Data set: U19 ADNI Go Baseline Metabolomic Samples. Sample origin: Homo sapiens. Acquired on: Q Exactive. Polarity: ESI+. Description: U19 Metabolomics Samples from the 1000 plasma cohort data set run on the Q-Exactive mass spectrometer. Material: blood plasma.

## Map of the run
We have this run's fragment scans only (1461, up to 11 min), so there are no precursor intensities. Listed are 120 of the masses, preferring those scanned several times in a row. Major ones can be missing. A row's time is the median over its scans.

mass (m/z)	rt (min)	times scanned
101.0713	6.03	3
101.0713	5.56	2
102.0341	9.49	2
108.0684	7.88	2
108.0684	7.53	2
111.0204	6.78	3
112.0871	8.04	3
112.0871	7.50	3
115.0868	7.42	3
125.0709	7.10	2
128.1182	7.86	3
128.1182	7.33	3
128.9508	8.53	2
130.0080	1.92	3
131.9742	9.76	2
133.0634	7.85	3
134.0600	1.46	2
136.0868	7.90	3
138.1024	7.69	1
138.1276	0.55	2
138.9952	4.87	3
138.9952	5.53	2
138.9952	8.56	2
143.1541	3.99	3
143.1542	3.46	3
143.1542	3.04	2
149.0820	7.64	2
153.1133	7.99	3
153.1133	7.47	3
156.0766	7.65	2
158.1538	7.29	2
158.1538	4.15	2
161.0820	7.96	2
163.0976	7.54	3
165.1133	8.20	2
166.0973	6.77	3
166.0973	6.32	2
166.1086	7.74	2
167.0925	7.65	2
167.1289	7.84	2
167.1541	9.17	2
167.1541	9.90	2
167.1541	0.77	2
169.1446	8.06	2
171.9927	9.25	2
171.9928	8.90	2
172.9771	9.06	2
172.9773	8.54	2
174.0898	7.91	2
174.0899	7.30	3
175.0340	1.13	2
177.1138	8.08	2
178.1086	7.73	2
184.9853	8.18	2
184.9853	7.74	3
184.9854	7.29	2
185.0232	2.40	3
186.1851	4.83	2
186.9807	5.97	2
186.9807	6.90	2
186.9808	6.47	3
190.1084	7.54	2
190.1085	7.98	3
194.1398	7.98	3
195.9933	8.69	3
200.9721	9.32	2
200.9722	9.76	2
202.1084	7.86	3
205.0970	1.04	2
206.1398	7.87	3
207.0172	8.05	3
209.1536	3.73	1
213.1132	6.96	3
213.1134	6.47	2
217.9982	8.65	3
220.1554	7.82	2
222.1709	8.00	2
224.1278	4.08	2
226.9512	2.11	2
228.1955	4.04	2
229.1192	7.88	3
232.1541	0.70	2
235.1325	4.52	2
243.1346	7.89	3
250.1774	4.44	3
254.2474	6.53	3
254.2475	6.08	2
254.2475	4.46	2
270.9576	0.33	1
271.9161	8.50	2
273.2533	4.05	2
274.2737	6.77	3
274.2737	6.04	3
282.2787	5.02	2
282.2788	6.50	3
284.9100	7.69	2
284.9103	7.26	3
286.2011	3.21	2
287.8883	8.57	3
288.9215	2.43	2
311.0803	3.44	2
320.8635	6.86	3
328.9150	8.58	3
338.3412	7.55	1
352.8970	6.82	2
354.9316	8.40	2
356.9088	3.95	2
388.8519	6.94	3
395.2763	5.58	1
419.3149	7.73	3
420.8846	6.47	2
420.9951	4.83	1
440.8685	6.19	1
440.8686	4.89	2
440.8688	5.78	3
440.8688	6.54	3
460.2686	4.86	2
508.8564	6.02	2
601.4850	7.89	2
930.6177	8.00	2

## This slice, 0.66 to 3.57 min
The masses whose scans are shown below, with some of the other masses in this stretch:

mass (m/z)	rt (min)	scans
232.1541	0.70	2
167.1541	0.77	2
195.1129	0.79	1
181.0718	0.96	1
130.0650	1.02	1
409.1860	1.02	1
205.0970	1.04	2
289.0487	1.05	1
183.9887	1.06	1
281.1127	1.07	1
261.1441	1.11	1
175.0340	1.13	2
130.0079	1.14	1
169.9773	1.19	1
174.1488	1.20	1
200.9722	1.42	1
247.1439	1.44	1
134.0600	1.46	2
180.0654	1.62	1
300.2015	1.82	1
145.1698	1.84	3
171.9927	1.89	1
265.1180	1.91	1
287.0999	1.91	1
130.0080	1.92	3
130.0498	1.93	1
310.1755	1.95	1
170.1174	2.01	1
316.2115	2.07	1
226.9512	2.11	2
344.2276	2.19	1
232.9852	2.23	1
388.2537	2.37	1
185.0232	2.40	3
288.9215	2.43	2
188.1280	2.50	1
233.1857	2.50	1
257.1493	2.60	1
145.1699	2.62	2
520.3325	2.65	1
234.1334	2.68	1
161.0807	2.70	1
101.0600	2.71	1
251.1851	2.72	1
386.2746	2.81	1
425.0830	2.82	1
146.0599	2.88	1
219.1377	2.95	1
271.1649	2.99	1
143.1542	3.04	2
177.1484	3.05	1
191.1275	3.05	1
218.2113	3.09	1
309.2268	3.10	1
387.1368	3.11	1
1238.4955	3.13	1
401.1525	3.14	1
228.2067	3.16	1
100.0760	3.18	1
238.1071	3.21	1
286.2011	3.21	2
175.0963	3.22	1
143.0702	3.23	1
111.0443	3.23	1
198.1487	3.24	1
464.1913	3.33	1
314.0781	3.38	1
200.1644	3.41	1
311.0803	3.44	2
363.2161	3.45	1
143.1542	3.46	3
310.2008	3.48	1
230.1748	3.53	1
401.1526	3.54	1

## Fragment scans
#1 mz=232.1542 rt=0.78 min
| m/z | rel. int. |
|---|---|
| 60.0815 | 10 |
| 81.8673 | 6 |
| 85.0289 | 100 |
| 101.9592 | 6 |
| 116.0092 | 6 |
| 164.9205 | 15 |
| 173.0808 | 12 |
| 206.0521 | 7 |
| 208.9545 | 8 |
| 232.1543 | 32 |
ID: [M+H]+ of CAR 4:0, C11H21NO4 (rule-based lipid annotation).
Assigned peaks: 60.0815 = C3H10N+ loss of C8H12O4; 85.0289 = C4H5O2+ loss of C7H17NO2; 173.0808 = C8H13O4+ loss of C3H9N; 232.1543 = C11H22NO4+ (precursor)

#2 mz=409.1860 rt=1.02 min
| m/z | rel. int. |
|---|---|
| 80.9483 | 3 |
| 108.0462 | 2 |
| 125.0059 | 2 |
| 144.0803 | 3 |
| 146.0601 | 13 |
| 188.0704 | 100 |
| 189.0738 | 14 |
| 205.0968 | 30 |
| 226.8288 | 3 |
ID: Ion formula C22H25N4O4+; adduct and structure open. (p = 0.99). Class: Indoles and derivatives.
Assigned peaks: 146.0601 = C9H8NO+; 188.0704 = C11H10NO2+; 205.0968 = C11H13N2O2+

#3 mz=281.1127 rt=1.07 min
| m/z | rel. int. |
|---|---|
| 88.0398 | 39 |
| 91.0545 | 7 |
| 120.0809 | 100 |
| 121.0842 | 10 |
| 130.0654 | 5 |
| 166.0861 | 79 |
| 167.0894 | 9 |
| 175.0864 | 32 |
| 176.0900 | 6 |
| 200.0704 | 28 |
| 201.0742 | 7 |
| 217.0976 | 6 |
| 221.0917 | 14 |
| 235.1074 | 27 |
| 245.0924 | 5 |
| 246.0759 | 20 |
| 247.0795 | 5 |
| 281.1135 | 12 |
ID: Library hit: Asp-Phe; C13H16N2O5; [M+H]+; C(O)(=NC(Cc1ccccc1)C(=O)O)C(N)CC(=O)O. Class: Organic acids and derivatives > Carboxylic acids and derivatives.
Assigned peaks: 88.0398 = C3H6NO2+ loss of C10H11NO3; 91.0545 = C7H7+ benzyl/tropylium; 120.0809 = C8H10N+ phenylalanine immonium; 130.0654 = C9H8N+ loss of C4H9NO5; 166.0861 = C9H12NO2+ loss of C4H5NO3; 175.0864 = C10H11N2O+ loss of C3H6O4; 200.0704 = C12H10NO2+; 217.0976 = C12H13N2O2+ loss of CH2O2 + H2O; 221.0917 = C11H13N2O3+ (*C(N)C(O)=NC(Cc1ccccc1)C(=O)O); 235.1074 = C12H15N2O3+ loss of CH2O2; 245.0924 = C13H13N2O3+ loss of 2 H2O; 246.0759 = C13H12NO4+ loss of H2O + NH3; 281.1135 = C13H17N2O5+ (precursor)

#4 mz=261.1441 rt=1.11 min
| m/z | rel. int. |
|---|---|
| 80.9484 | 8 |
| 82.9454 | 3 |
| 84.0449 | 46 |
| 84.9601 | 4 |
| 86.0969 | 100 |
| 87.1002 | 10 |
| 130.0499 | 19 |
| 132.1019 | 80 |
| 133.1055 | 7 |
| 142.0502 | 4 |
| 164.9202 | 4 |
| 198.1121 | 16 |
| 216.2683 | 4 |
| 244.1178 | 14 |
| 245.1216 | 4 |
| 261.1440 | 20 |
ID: Putatively gamma-Glutamylleucine (C11H20N2O5, [M+H]+): CC(C)CC(NC(=O)CCC(N)C(=O)O)C(=O)O A positional isomer or stereoisomer could give the same spectrum. Belongs to Organic acids and derivatives > Carboxylic acids and derivatives.
Assigned peaks: 84.0449 = C4H6NO+ loss of C7H15NO4; 86.0969 = C5H12N+ loss of C6H9NO5; 130.0499 = C5H8NO3+ loss of C6H13NO2; 132.1019 = C6H14NO2+ loss of C5H7NO3; 142.0502 = C6H8NO3+ loss of C5H13NO2; 198.1121 = C10H16NO3+ loss of CH5NO2; 244.1178 = C11H18NO5+ loss of NH3; 261.1440 = C11H21N2O5+ (precursor)

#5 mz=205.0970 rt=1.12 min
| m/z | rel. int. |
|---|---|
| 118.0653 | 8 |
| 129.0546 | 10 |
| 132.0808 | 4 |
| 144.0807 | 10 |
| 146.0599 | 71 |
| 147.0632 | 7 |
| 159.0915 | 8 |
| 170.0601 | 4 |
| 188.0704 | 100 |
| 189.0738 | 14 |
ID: Level 2: Tryptophan | C11H12N2O2 | [M+H]+ | NC(Cc1c[nH]c2ccccc12)C(=O)O Ambiguous: O=C(O)CNCc1c[nH]c2ccccc12 fits too.
Assigned peaks: 118.0653 = C8H8N+ loss of C3H5NO2; 132.0808 = C9H10N+ loss of C2H3NO2; 144.0807 = C10H10N+ loss of CH3NO2; 146.0599 = C9H8NO+ loss of C2H5NO; 159.0915 = C10H11N2+ loss of CH2O2; 170.0601 = C11H8NO+ loss of H2O + NH3; 188.0704 = C11H10NO2+ loss of NH3

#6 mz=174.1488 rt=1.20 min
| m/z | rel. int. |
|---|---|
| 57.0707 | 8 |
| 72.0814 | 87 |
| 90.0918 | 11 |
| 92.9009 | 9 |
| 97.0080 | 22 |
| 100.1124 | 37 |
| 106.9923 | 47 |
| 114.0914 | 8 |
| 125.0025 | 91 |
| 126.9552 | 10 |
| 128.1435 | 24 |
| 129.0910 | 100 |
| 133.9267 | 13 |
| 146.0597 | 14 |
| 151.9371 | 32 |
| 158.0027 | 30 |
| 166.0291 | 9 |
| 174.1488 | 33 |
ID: Ion C9H20NO2+, likely [M+H]+ of C9H19NO2; structure open. (p = 0.94).
Assigned peaks: 57.0707 = C4H9+ loss of C5H11NO2; 72.0814 = C4H10N+ loss of C5H10O2; 90.0918 = C4H12NO+ loss of C5H8O; 100.1124 = C6H14N+ loss of C3H6O2; 114.0914 = C6H12NO+ loss of C3H8O; 128.1435 = C8H18N+ loss of CH2O2; 129.0910 = C7H13O2+ loss of C2H7N; 174.1488 = C9H20NO2+ (precursor)

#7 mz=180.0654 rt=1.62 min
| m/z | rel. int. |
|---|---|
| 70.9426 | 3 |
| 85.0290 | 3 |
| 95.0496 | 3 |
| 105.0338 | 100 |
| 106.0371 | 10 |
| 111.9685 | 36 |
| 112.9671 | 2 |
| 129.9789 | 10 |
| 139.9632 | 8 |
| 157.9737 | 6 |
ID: Ion formula C9H10NO3+; adduct and structure open. (p = 1.00).
Assigned peaks: 105.0338 = C7H5O+ loss of C2H5NO2

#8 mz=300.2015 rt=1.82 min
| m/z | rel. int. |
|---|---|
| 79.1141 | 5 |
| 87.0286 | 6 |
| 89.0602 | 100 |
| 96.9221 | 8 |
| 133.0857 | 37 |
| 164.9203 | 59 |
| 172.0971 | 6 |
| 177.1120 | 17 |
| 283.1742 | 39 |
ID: [M+NH4]+ of C12H26O7: Hexaethylene glycol, OCCOCCOCCOCCOCCOCCO. (p = 0.97). Class: Organooxygen compounds.
Assigned peaks: 89.0602 = C4H9O2+ (*CCOCCO); 133.0857 = C6H13O3+ (*CCOCCOCCO)
Possible structures for C12H26O7 [M+NH4]+ (probability): 97% Hexaethylene glycol, OCCOCCOCCOCCOCCOCCO; 3% something else

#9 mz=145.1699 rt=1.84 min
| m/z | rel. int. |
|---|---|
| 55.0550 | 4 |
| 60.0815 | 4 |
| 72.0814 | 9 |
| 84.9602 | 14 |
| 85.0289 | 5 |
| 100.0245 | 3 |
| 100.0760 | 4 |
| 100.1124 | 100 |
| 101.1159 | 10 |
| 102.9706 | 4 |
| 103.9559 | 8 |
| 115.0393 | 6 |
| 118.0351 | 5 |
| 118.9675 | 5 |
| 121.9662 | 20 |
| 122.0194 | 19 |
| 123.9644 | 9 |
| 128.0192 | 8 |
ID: Ion C8H21N2+, likely [M+H]+ of C8H20N2; structure open. (p = 0.92). Class: Organonitrogen compounds.
Assigned peaks: 55.0550 = C4H7+; 72.0814 = C4H10N+ loss of C4H11N; 100.1124 = C6H14N+ loss of C2H7N

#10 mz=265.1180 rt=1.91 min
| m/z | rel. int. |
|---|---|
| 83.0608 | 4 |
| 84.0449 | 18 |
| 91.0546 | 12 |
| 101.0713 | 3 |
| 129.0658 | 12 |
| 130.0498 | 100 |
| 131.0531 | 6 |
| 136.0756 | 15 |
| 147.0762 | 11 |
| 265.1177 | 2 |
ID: Putatively Phenylacetylglutamine (C13H16N2O4, [M+H]+): O=C(Cc1ccccc1)NC(CCC(N)=O)C(=O)O.
Assigned peaks: 83.0608 = C4H7N2+ loss of C9H10O4; 84.0449 = C4H6NO+ loss of C9H11NO3; 91.0546 = C7H7+ benzyl/tropylium; 101.0713 = C4H9N2O+ loss of C9H8O3; 129.0658 = C5H9N2O2+ loss of C8H8O2; 130.0498 = C5H8NO3+ (*C(CCC(N)=O)C(=O)O); 136.0756 = C8H10NO+ (*NC(=O)Cc1ccccc1); 147.0762 = C5H11N2O3+ (*NC(CCC(N)=O)C(=O)O); 265.1177 = C13H17N2O4+ (precursor)

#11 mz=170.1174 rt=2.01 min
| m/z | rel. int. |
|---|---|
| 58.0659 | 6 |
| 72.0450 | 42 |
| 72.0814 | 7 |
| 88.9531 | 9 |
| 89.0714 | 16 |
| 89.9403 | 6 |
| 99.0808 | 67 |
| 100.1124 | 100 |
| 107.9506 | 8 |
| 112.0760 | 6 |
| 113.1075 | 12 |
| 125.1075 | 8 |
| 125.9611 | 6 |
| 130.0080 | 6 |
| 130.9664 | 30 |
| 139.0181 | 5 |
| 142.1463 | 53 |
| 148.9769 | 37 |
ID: Ion C9H16NO2+, likely [M+H]+ of C9H15NO2; structure open. (p = 0.93).
Assigned peaks: 58.0659 = C3H8N+ loss of C6H8O2; 72.0450 = C3H6NO+ loss of C6H10O; 72.0814 = C4H10N+ loss of C5H6O2; 99.0808 = C6H11O+ loss of C3H5NO; 100.1124 = C6H14N+ loss of C3H2O2; 112.0760 = C6H10NO+ loss of C3H6O
Possible structures for C9H15NO2 [M+H]+ (probability): 24% Diacetone acrylamide, C=CC(=O)NC(C)(C)CC(C)=O; 5% N-prop-2-enoylhexanamide, C=CC(=O)NC(=O)CCCCC; 71% something else

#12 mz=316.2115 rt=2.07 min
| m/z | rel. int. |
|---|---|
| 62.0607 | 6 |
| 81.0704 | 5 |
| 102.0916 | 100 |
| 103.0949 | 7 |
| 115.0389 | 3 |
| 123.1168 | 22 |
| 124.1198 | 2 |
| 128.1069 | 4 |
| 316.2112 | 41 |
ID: Ion C16H30NO5+, likely [M+H]+ of C16H29NO5; structure open. (p = 0.91). Class: Fatty Acyls.
Assigned peaks: 62.0607 = C2H8NO+; 81.0704 = C6H9+; 102.0916 = C5H12NO+; 123.1168 = C9H15+ loss of C7H15NO5; 128.1069 = C7H14NO+ loss of C9H16O4; 316.2112 = C16H30NO5+ (precursor)
Possible structures for C16H29NO5 [M+H]+ (probability): 11% COC(=O)CCC(=O)OCCN1C(C)(C)CC(O)CC1(C)C; 3% CC1(C)CC(OC(=O)CCCC(=O)O)CC(C)(C)N1CCO (in silico); 3% COC(=O)CCC(=O)OC1CC(C)(C)N(CCO)C(C)(C)C1 (in silico); 83% something else

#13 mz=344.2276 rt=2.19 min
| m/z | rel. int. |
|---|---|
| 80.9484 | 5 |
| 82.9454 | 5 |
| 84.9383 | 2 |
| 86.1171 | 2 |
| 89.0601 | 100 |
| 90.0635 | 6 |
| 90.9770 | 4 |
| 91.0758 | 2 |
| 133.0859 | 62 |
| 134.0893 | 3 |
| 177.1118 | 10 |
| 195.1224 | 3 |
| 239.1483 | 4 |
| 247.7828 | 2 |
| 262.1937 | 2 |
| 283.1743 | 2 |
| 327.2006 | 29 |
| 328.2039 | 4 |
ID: [M+NH4]+ of C14H30O8: heptaethylene glycol, OCCOCCOCCOCCOCCOCCOCCO. (p = 0.95). Class: Organooxygen compounds.
Assigned peaks: 89.0601 = C4H9O2+ (*CCOCCO); 133.0859 = C6H13O3+ (*CCOCCOCCO); 177.1118 = C8H17O4+ (*CCOCCOCCOCCO)
Possible structures for C14H30O8 [M+NH4]+ (probability): 95% heptaethylene glycol, OCCOCCOCCOCCOCCOCCOCCO; 5% something else

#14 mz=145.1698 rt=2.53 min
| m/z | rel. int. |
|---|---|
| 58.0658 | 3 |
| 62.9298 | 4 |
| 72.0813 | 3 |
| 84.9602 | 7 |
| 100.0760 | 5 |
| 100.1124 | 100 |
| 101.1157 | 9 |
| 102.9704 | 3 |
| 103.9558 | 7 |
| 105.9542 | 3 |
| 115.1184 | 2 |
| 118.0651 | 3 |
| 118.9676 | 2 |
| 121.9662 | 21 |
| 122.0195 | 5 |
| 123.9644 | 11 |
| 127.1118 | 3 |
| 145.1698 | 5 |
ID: Ion C8H21N2+, likely [M+H]+ of C8H20N2; structure open. (p = 0.92). Class: Organonitrogen compounds.
Assigned peaks: 100.1124 = C6H14N+ loss of C2H7N; 145.1698 = C8H21N2+ (precursor)
Possible structures for C8H20N2 [M+H]+ (probability): 28% N,N'-diethylbutane-1,4-diamine, CCNCCCCNCC; 72% something else

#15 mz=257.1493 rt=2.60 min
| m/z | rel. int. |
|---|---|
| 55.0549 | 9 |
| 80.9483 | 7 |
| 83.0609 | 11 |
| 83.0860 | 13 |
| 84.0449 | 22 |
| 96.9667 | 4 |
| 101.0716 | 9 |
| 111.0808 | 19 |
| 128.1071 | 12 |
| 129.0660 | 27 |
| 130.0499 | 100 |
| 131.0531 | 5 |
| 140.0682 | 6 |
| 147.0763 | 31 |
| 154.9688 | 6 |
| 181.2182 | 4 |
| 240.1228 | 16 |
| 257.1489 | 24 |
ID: Ion C12H21N2O4+, likely [M+H]+ of C12H20N2O4; structure open. (p = 0.74). Class: Carboxylic acids and derivatives.
Assigned peaks: 55.0549 = C4H7+; 83.0609 = C4H7N2+ loss of C8H14O4; 83.0860 = C6H11+ loss of C6H10N2O4; 84.0449 = C4H6NO+ loss of C8H15NO3; 101.0716 = C4H9N2O+ loss of C8H12O3; 111.0808 = C7H11O+ loss of C5H10N2O3; 128.1071 = C7H14NO+ loss of C5H7NO3; 129.0660 = C5H9N2O2+ loss of C7H12O2; 130.0499 = C5H8NO3+ loss of C7H13NO; 147.0763 = C5H11N2O3+ loss of C7H10O; 240.1228 = C12H18NO4+ loss of NH3; 257.1489 = C12H21N2O4+ (precursor)
Possible structures for C12H20N2O4 [M+H]+ (probability): 17% N(2)-[(2E)-3-methylhex-2-enoyl]-glutamine, CCCC(C)=CC(=O)NC(CCC(N)=O)C(=O)O; 6% 5-amino-2-(hept-2-enoylamino)-5-oxopentanoic acid, CCCCC=CC(=O)NC(CCC(N)=O)C(=O)O (in silico); 77% something else

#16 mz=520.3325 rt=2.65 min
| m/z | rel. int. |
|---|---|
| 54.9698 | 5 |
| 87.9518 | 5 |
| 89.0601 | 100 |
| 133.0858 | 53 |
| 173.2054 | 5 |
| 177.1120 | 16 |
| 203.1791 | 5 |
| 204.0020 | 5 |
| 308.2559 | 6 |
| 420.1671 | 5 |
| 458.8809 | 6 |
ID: [M+NH4]+ of C22H46O12: undecaethylene glycol, OCCOCCOCCOCCOCCOCCOCCOCCOCCOCCOCCO. (p = 0.93).
Assigned peaks: 89.0601 = C4H9O2+ (*CCOCCO); 133.0858 = C6H13O3+ (*CCOCCOCCO); 177.1120 = C8H17O4+ (*CCOCCOCCOCCO); 203.1791 = C15H23+
Possible structures for C22H46O12 [M+NH4]+ (probability): 93% undecaethylene glycol, OCCOCCOCCOCCOCCOCCOCCOCCOCCOCCOCCO; 7% something else

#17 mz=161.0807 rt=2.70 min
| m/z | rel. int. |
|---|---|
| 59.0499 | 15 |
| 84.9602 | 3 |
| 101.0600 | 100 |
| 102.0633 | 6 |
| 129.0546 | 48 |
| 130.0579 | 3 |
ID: Ion C7H13O4+, likely [M+H]+ of C7H12O4; structure open. (p = 1.00).
Assigned peaks: 59.0499 = C3H7O+ loss of C4H6O3; 101.0600 = C5H9O2+ loss of C2H4O2; 129.0546 = C6H9O3+ loss of CH4O
Possible structures for C7H12O4 [M+H]+ (probability): 37% Dimethyl glutarate, COC(=O)CCCC(=O)OC; 4% Methyl hexanedioate, COC(=O)CCCCC(=O)O; 3% dimethyl 2-methylbutanedioate, COC(=O)CC(C)C(=O)OC; 56% something else

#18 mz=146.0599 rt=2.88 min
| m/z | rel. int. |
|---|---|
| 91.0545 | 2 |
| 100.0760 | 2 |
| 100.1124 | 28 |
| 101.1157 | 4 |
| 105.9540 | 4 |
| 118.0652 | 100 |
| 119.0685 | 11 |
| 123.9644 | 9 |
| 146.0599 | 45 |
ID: Ion formula C9H8NO+; adduct and structure open. (p = 1.00). Class: Indoles and derivatives.
Assigned peaks: 118.0652 = C8H8N+ loss of CO; 146.0599 = C9H8NO+ (precursor)

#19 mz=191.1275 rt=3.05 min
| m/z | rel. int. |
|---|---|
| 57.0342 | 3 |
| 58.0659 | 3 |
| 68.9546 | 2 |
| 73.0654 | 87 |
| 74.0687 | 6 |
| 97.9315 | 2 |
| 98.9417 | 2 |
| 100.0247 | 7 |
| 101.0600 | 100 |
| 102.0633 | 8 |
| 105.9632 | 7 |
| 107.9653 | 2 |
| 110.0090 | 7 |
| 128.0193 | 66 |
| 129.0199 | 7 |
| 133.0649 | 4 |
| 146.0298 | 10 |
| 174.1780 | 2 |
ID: Ion C9H19O4+, likely [M+H]+ of C9H18O4; structure open. (p = 0.96).
Assigned peaks: 73.0654 = C4H9O+ loss of C5H10O3; 101.0600 = C5H9O2+ loss of C4H10O2
Possible structures for C9H18O4 [M+H]+ (probability): 35% 1-(1-methoxypropan-2-yloxy)propan-2-yl acetate, COCC(C)OCC(C)OC(C)=O; 65% something else

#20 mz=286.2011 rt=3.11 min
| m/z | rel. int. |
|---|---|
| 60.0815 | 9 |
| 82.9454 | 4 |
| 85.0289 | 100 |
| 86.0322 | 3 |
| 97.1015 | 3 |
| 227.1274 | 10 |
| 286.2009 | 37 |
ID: Ion formula C15H28NO4+; adduct and structure open. (p = 1.00).
Assigned peaks: 60.0815 = C3H10N+; 85.0289 = C4H5O2+; 227.1274 = C12H19O4+ loss of C3H9N; 286.2009 = C15H28NO4+ (precursor)

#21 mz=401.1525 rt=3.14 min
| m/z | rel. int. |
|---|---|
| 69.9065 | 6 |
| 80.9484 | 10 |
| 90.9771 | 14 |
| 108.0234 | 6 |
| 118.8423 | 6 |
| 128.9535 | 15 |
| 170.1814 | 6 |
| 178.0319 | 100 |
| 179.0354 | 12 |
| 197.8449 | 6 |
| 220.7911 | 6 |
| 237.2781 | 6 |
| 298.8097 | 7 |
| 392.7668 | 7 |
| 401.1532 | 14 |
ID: Ion C21H25N2O4S+, likely [M+H]+ of C21H24N2O4S; structure open. (p = 0.92). Class: Benzothiazepines.
Assigned peaks: 178.0319 = C9H8NOS+; 401.1532 = C21H25N2O4S+ (precursor)
Possible structures for C21H24N2O4S [M+H]+ (probability): 46% N-Desmethyl Diltiazem, CNCCN1C(=O)C(OC(C)=O)C(c2ccc(OC)cc2)Sc2ccccc21; 8% CC(=O)OC1C(=O)N(CCN(C)C)c2ccccc2SC1c1ccc(O)cc1; 4% COc1ccc(C2Sc3ccccc3N(CCN(C)C)C(=O)C2OC=O)cc1; 42% something else

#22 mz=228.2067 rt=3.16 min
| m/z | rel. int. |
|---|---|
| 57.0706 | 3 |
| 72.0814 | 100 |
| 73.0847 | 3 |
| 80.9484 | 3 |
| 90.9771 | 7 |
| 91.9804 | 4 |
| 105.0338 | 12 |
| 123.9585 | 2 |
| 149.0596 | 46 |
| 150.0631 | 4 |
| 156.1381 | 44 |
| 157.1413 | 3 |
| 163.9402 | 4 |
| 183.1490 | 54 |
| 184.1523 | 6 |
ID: Ion formula C12H26N3O+; adduct and structure open. (p = 0.92).
Assigned peaks: 72.0814 = C4H10N+ loss of C8H16N2O; 105.0338 = C7H5O+; 156.1381 = C9H18NO+ loss of C3H8N2; 183.1490 = C10H19N2O+ loss of C2H7N

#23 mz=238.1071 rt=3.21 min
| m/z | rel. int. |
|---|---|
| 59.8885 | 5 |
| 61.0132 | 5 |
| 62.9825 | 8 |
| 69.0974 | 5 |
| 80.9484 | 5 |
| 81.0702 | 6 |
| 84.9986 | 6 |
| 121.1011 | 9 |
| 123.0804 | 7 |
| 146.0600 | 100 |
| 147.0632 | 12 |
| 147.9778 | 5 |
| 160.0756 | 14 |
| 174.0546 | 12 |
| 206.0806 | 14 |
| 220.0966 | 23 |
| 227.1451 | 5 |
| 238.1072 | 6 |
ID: Ion formula C12H16NO4+; adduct and structure open. (p = 0.95).
Assigned peaks: 81.0702 = C6H9+ loss of C6H7NO4; 121.1011 = C9H13+ loss of C3H3NO4; 123.0804 = C8H11O+ loss of C4H5NO3; 146.0600 = C9H8NO+ loss of C3H8O3; 160.0756 = C10H10NO+ loss of C2H6O3; 174.0546 = C10H8NO2+; 206.0806 = C11H12NO3+ loss of CH4O; 220.0966 = C12H14NO3+ loss of H2O; 238.1072 = C12H16NO4+ (precursor)

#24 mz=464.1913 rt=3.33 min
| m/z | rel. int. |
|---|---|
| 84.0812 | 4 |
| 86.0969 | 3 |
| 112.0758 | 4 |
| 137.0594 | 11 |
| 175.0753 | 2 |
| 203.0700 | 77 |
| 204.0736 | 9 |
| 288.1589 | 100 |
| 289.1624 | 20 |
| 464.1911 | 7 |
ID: Ion C23H30NO9+, likely [M+H]+ of C23H29NO9; structure open. (p = 0.97). Class: Organooxygen compounds.
Assigned peaks: 84.0812 = C5H10N+; 137.0594 = C8H9O2+; 203.0700 = C12H11O3+; 288.1589 = C17H22NO3+ loss of C6H8O6; 464.1911 = C23H30NO9+ (precursor)
Possible structures for C23H29NO9 [M+H]+ (probability): 21% COc1cc(C=CC=CC(=O)N2CCCCC2)ccc1OC1OC(C(=O)O)C(O)C(O)C1O (in silico); 3% COc1ccc(C=CC=CC(=O)N2CCCCC2)cc1OC1OC(C(=O)O)C(O)C(O)C1O (in silico); 76% something else

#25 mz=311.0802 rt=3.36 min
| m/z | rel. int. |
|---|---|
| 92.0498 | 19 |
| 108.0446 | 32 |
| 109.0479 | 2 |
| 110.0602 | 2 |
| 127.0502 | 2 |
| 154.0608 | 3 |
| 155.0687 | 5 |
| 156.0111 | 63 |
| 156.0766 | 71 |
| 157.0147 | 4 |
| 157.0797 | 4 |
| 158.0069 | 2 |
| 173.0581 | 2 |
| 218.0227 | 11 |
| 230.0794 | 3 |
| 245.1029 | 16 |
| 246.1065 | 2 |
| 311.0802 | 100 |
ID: Level 2: Sulfadimethoxine | C12H14N4O4S | [M+H]+ | COc1cc(NS(=O)(=O)c2ccc(N)cc2)nc(OC)n1 Alternative with the same formula: Sulfadoxine (COc1ncnc(NS(=O)(=O)c2ccc(N)cc2)c1OC).
Assigned peaks: 92.0498 = C6H6N+; 108.0446 = C6H6NO+; 110.0602 = C6H8NO+; 127.0502 = C5H7N2O2+ loss of C7H8N2O2S; 154.0608 = C6H8N3O2+ loss of C6H7NO2S; 156.0111 = C6H6NO2S+ loss of C6H9N3O2; 156.0766 = C6H10N3O2+ loss of C6H5NO2S; 218.0227 = C6H8N3O4S+ loss of C6H7N; 245.1029 = C12H13N4O2+ loss of H2O2S; 311.0802 = C12H15N4O4S+ (precursor)

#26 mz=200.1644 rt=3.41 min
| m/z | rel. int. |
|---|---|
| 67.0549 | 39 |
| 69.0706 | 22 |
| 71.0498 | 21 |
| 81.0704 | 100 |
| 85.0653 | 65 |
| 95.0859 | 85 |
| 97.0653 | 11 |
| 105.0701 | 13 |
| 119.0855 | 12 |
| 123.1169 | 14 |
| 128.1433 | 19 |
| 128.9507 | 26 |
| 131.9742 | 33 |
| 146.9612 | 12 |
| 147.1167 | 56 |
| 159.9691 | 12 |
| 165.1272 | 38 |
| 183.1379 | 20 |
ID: Ion formula C11H22NO2+; adduct and structure open. (p = 0.96).
Assigned peaks: 67.0549 = C5H7+ loss of C6H15NO2; 69.0706 = C5H9+ loss of C6H13NO2; 71.0498 = C4H7O+ loss of C7H15NO; 81.0704 = C6H9+ loss of C5H13NO2; 85.0653 = C5H9O+ loss of C6H13NO; 95.0859 = C7H11+ loss of C4H11NO2; 97.0653 = C6H9O+ loss of C5H13NO; 105.0701 = C8H9+; 119.0855 = C9H11+; 123.1169 = C9H15+ loss of C2H7NO2; 147.1167 = C11H15+ loss of 2 H2O + NH3; 165.1272 = C11H17O+ loss of H2O + NH3; 183.1379 = C11H19O2+ loss of NH3

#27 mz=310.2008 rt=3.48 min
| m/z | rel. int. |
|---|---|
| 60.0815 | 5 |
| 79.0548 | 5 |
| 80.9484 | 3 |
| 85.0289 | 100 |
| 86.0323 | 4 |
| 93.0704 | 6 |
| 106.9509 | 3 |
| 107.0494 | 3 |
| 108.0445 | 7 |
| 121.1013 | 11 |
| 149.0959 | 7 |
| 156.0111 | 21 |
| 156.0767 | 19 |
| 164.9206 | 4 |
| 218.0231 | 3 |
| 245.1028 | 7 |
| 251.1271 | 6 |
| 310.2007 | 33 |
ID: Lipid: CAR 10:3 (C17H27NO4, [M+H]+). The chain is known only by its carbons and double bonds.
Assigned peaks: 60.0815 = C3H10N+; 79.0548 = C6H7+; 85.0289 = C4H5O2+; 93.0704 = C7H9+; 108.0445 = C6H6NO+; 121.1013 = C9H13+ loss of C8H15NO4; 149.0959 = C10H13O+ loss of C7H15NO3; 251.1271 = C14H19O4+ loss of C3H9N; 310.2007 = C17H28NO4+ (precursor)

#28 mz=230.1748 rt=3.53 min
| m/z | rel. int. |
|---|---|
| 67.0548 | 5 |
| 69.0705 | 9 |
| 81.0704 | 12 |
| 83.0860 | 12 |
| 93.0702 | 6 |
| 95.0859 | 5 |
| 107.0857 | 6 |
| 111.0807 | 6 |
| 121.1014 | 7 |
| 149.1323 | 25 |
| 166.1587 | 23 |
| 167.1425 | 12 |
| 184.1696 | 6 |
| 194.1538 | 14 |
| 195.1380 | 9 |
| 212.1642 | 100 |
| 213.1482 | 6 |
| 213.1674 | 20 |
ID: Ion C12H24NO3+, likely [M+H]+ of C12H23NO3; structure open. (p = 0.96). Class: Fatty Acyls.
Assigned peaks: 67.0548 = C5H7+ loss of C7H17NO3; 69.0705 = C5H9+ loss of C7H15NO3; 81.0704 = C6H9+ loss of C6H15NO3; 83.0860 = C6H11+ loss of C6H13NO3; 93.0702 = C7H9+; 95.0859 = C7H11+ loss of C5H13NO3; 107.0857 = C8H11+; 111.0807 = C7H11O+ loss of C5H13NO2; 121.1014 = C9H13+; 149.1323 = C11H17+; 166.1587 = C11H20N+ loss of CH2O2 + H2O; 167.1425 = C11H19O+ loss of CH5NO2; 184.1696 = C11H22NO+ loss of CH2O2; 194.1538 = C12H20NO+ loss of 2 H2O; 195.1380 = C12H19O2+ loss of H2O + NH3; 212.1642 = C12H22NO2+ loss of H2O; 213.1482 = C12H21O3+ loss of NH3
Possible structures for C12H23NO3 [M+H]+ (probability): 21% 12-amino-12-oxododecanoic acid, NC(=O)CCCCCCCCCCC(=O)O (in silico); 79% something else

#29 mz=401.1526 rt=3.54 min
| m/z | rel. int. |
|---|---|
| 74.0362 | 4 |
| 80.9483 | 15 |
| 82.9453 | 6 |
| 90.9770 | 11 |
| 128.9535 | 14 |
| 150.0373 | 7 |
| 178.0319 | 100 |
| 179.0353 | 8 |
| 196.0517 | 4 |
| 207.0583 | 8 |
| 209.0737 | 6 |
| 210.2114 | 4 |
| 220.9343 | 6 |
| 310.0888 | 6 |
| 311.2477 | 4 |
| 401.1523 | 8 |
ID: Ion C21H25N2O4S+, likely [M+H]+ of C21H24N2O4S; structure open. (p = 0.95). Class: Benzothiazepines.
Assigned peaks: 150.0373 = C8H8NS+; 178.0319 = C9H8NOS+; 207.0583 = C10H11N2OS+ loss of C11H14O3; 209.0737 = C10H13N2OS+ loss of C11H12O3; 401.1523 = C21H25N2O4S+ (precursor)
Possible structures for C21H24N2O4S [M+H]+ (probability): 46% N-Desmethyl Diltiazem, CNCCN1C(=O)C(OC(C)=O)C(c2ccc(OC)cc2)Sc2ccccc21; 8% CC(=O)OC1C(=O)N(CCN(C)C)c2ccccc2SC1c1ccc(O)cc1; 4% COc1ccc(C2Sc3ccccc3N(CCN(C)C)C(=O)C2OC=O)cc1; 42% something else

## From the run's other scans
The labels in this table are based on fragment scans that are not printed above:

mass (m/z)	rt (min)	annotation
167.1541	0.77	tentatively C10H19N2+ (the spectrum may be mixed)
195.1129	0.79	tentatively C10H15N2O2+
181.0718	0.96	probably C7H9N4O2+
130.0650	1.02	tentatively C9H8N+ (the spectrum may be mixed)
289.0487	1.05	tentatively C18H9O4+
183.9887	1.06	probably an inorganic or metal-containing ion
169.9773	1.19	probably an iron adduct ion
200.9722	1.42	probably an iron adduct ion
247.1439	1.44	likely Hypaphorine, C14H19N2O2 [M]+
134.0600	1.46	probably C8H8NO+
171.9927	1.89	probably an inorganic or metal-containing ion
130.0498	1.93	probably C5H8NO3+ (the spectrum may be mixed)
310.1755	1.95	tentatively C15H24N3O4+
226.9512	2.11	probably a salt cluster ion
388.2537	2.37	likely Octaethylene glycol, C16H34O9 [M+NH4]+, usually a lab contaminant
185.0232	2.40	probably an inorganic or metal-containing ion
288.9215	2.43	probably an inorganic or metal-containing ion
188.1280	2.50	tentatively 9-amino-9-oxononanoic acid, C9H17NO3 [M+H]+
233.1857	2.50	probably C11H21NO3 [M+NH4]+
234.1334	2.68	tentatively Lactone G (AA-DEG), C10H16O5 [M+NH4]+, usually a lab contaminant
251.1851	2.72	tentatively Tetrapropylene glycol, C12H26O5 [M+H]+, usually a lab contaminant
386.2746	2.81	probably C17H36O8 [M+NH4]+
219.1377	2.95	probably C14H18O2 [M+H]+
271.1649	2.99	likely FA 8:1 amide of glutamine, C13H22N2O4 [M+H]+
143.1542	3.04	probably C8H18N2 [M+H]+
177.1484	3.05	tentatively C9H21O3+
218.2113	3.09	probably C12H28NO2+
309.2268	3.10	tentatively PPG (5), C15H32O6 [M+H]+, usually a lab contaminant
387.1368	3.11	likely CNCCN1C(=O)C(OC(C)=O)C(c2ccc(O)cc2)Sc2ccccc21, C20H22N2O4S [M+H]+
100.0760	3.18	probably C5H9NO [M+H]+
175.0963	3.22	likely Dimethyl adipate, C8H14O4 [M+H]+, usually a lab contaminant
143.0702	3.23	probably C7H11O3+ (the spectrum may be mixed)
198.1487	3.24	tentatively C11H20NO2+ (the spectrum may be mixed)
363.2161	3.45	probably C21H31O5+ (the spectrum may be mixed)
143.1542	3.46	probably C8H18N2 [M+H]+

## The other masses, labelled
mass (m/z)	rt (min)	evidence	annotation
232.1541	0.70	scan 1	CAR 4:0, C11H21NO4 [M+H]+
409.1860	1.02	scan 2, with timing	probably [2M+H]+ of the molecule that gives 205.0970 (putatively Tryptophan or an isomer)
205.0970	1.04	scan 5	putatively Tryptophan or an isomer, C11H12N2O2 [M+H]+
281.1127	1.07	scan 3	putatively Asp-Phe, C13H16N2O5 [M+H]+
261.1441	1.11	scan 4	putatively gamma-Glutamylleucine or an isomer, C11H20N2O5 [M+H]+
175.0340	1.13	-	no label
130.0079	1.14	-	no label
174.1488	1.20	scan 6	probably C9H19NO2 [M+H]+
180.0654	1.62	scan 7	C9H10NO3+
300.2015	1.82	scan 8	Hexaethylene glycol, C12H26O7 [M+NH4]+, usually a lab contaminant
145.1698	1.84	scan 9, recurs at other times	probably C8H20N2 [M+H]+ (perhaps background, or a peak's tail)
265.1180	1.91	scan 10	putatively Phenylacetylglutamine, C13H16N2O4 [M+H]+
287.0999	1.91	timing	probably [M+Na]+ of the molecule that gives 265.1180 (putatively Phenylacetylglutamine)
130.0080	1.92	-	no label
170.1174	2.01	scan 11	probably C9H15NO2 [M+H]+
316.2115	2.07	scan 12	probably C16H29NO5 [M+H]+
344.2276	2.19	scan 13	heptaethylene glycol, C14H30O8 [M+NH4]+, usually a lab contaminant
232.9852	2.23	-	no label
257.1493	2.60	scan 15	probably C12H20N2O4 [M+H]+
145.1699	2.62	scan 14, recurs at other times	probably C8H20N2 [M+H]+ (perhaps background, or a peak's tail)
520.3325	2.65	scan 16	undecaethylene glycol, C22H46O12 [M+NH4]+, usually a lab contaminant
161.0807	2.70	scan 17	probably C7H12O4 [M+H]+
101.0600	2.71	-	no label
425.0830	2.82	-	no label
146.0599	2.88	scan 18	C9H8NO+
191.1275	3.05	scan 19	probably C9H18O4 [M+H]+
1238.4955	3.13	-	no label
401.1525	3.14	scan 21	probably C21H24N2O4S [M+H]+
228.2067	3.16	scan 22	C12H26N3O+
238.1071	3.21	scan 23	C12H16NO4+
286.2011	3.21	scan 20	C15H28NO4+
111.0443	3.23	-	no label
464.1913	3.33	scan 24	probably C23H29NO9 [M+H]+
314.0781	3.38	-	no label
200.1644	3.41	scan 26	C11H22NO2+
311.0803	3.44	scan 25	putatively Sulfadimethoxine or an isomer, C12H14N4O4S [M+H]+, often an added standard
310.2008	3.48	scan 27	CAR 10:3, C17H27NO4 [M+H]+
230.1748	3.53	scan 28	probably C12H23NO3 [M+H]+
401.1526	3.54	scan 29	probably C21H24N2O4S [M+H]+

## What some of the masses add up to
- At 1.04 min, 2 masses probably come from one molecule, putatively Tryptophan or an isomer (C11H12N2O2): 205.0970 [M+H]+ and 409.1860 [2M+H]+.
- At 1.91 min, 2 masses probably come from one molecule, putatively Phenylacetylglutamine (C13H16N2O4): 265.1180 [M+H]+ and 287.0999 [M+Na]+.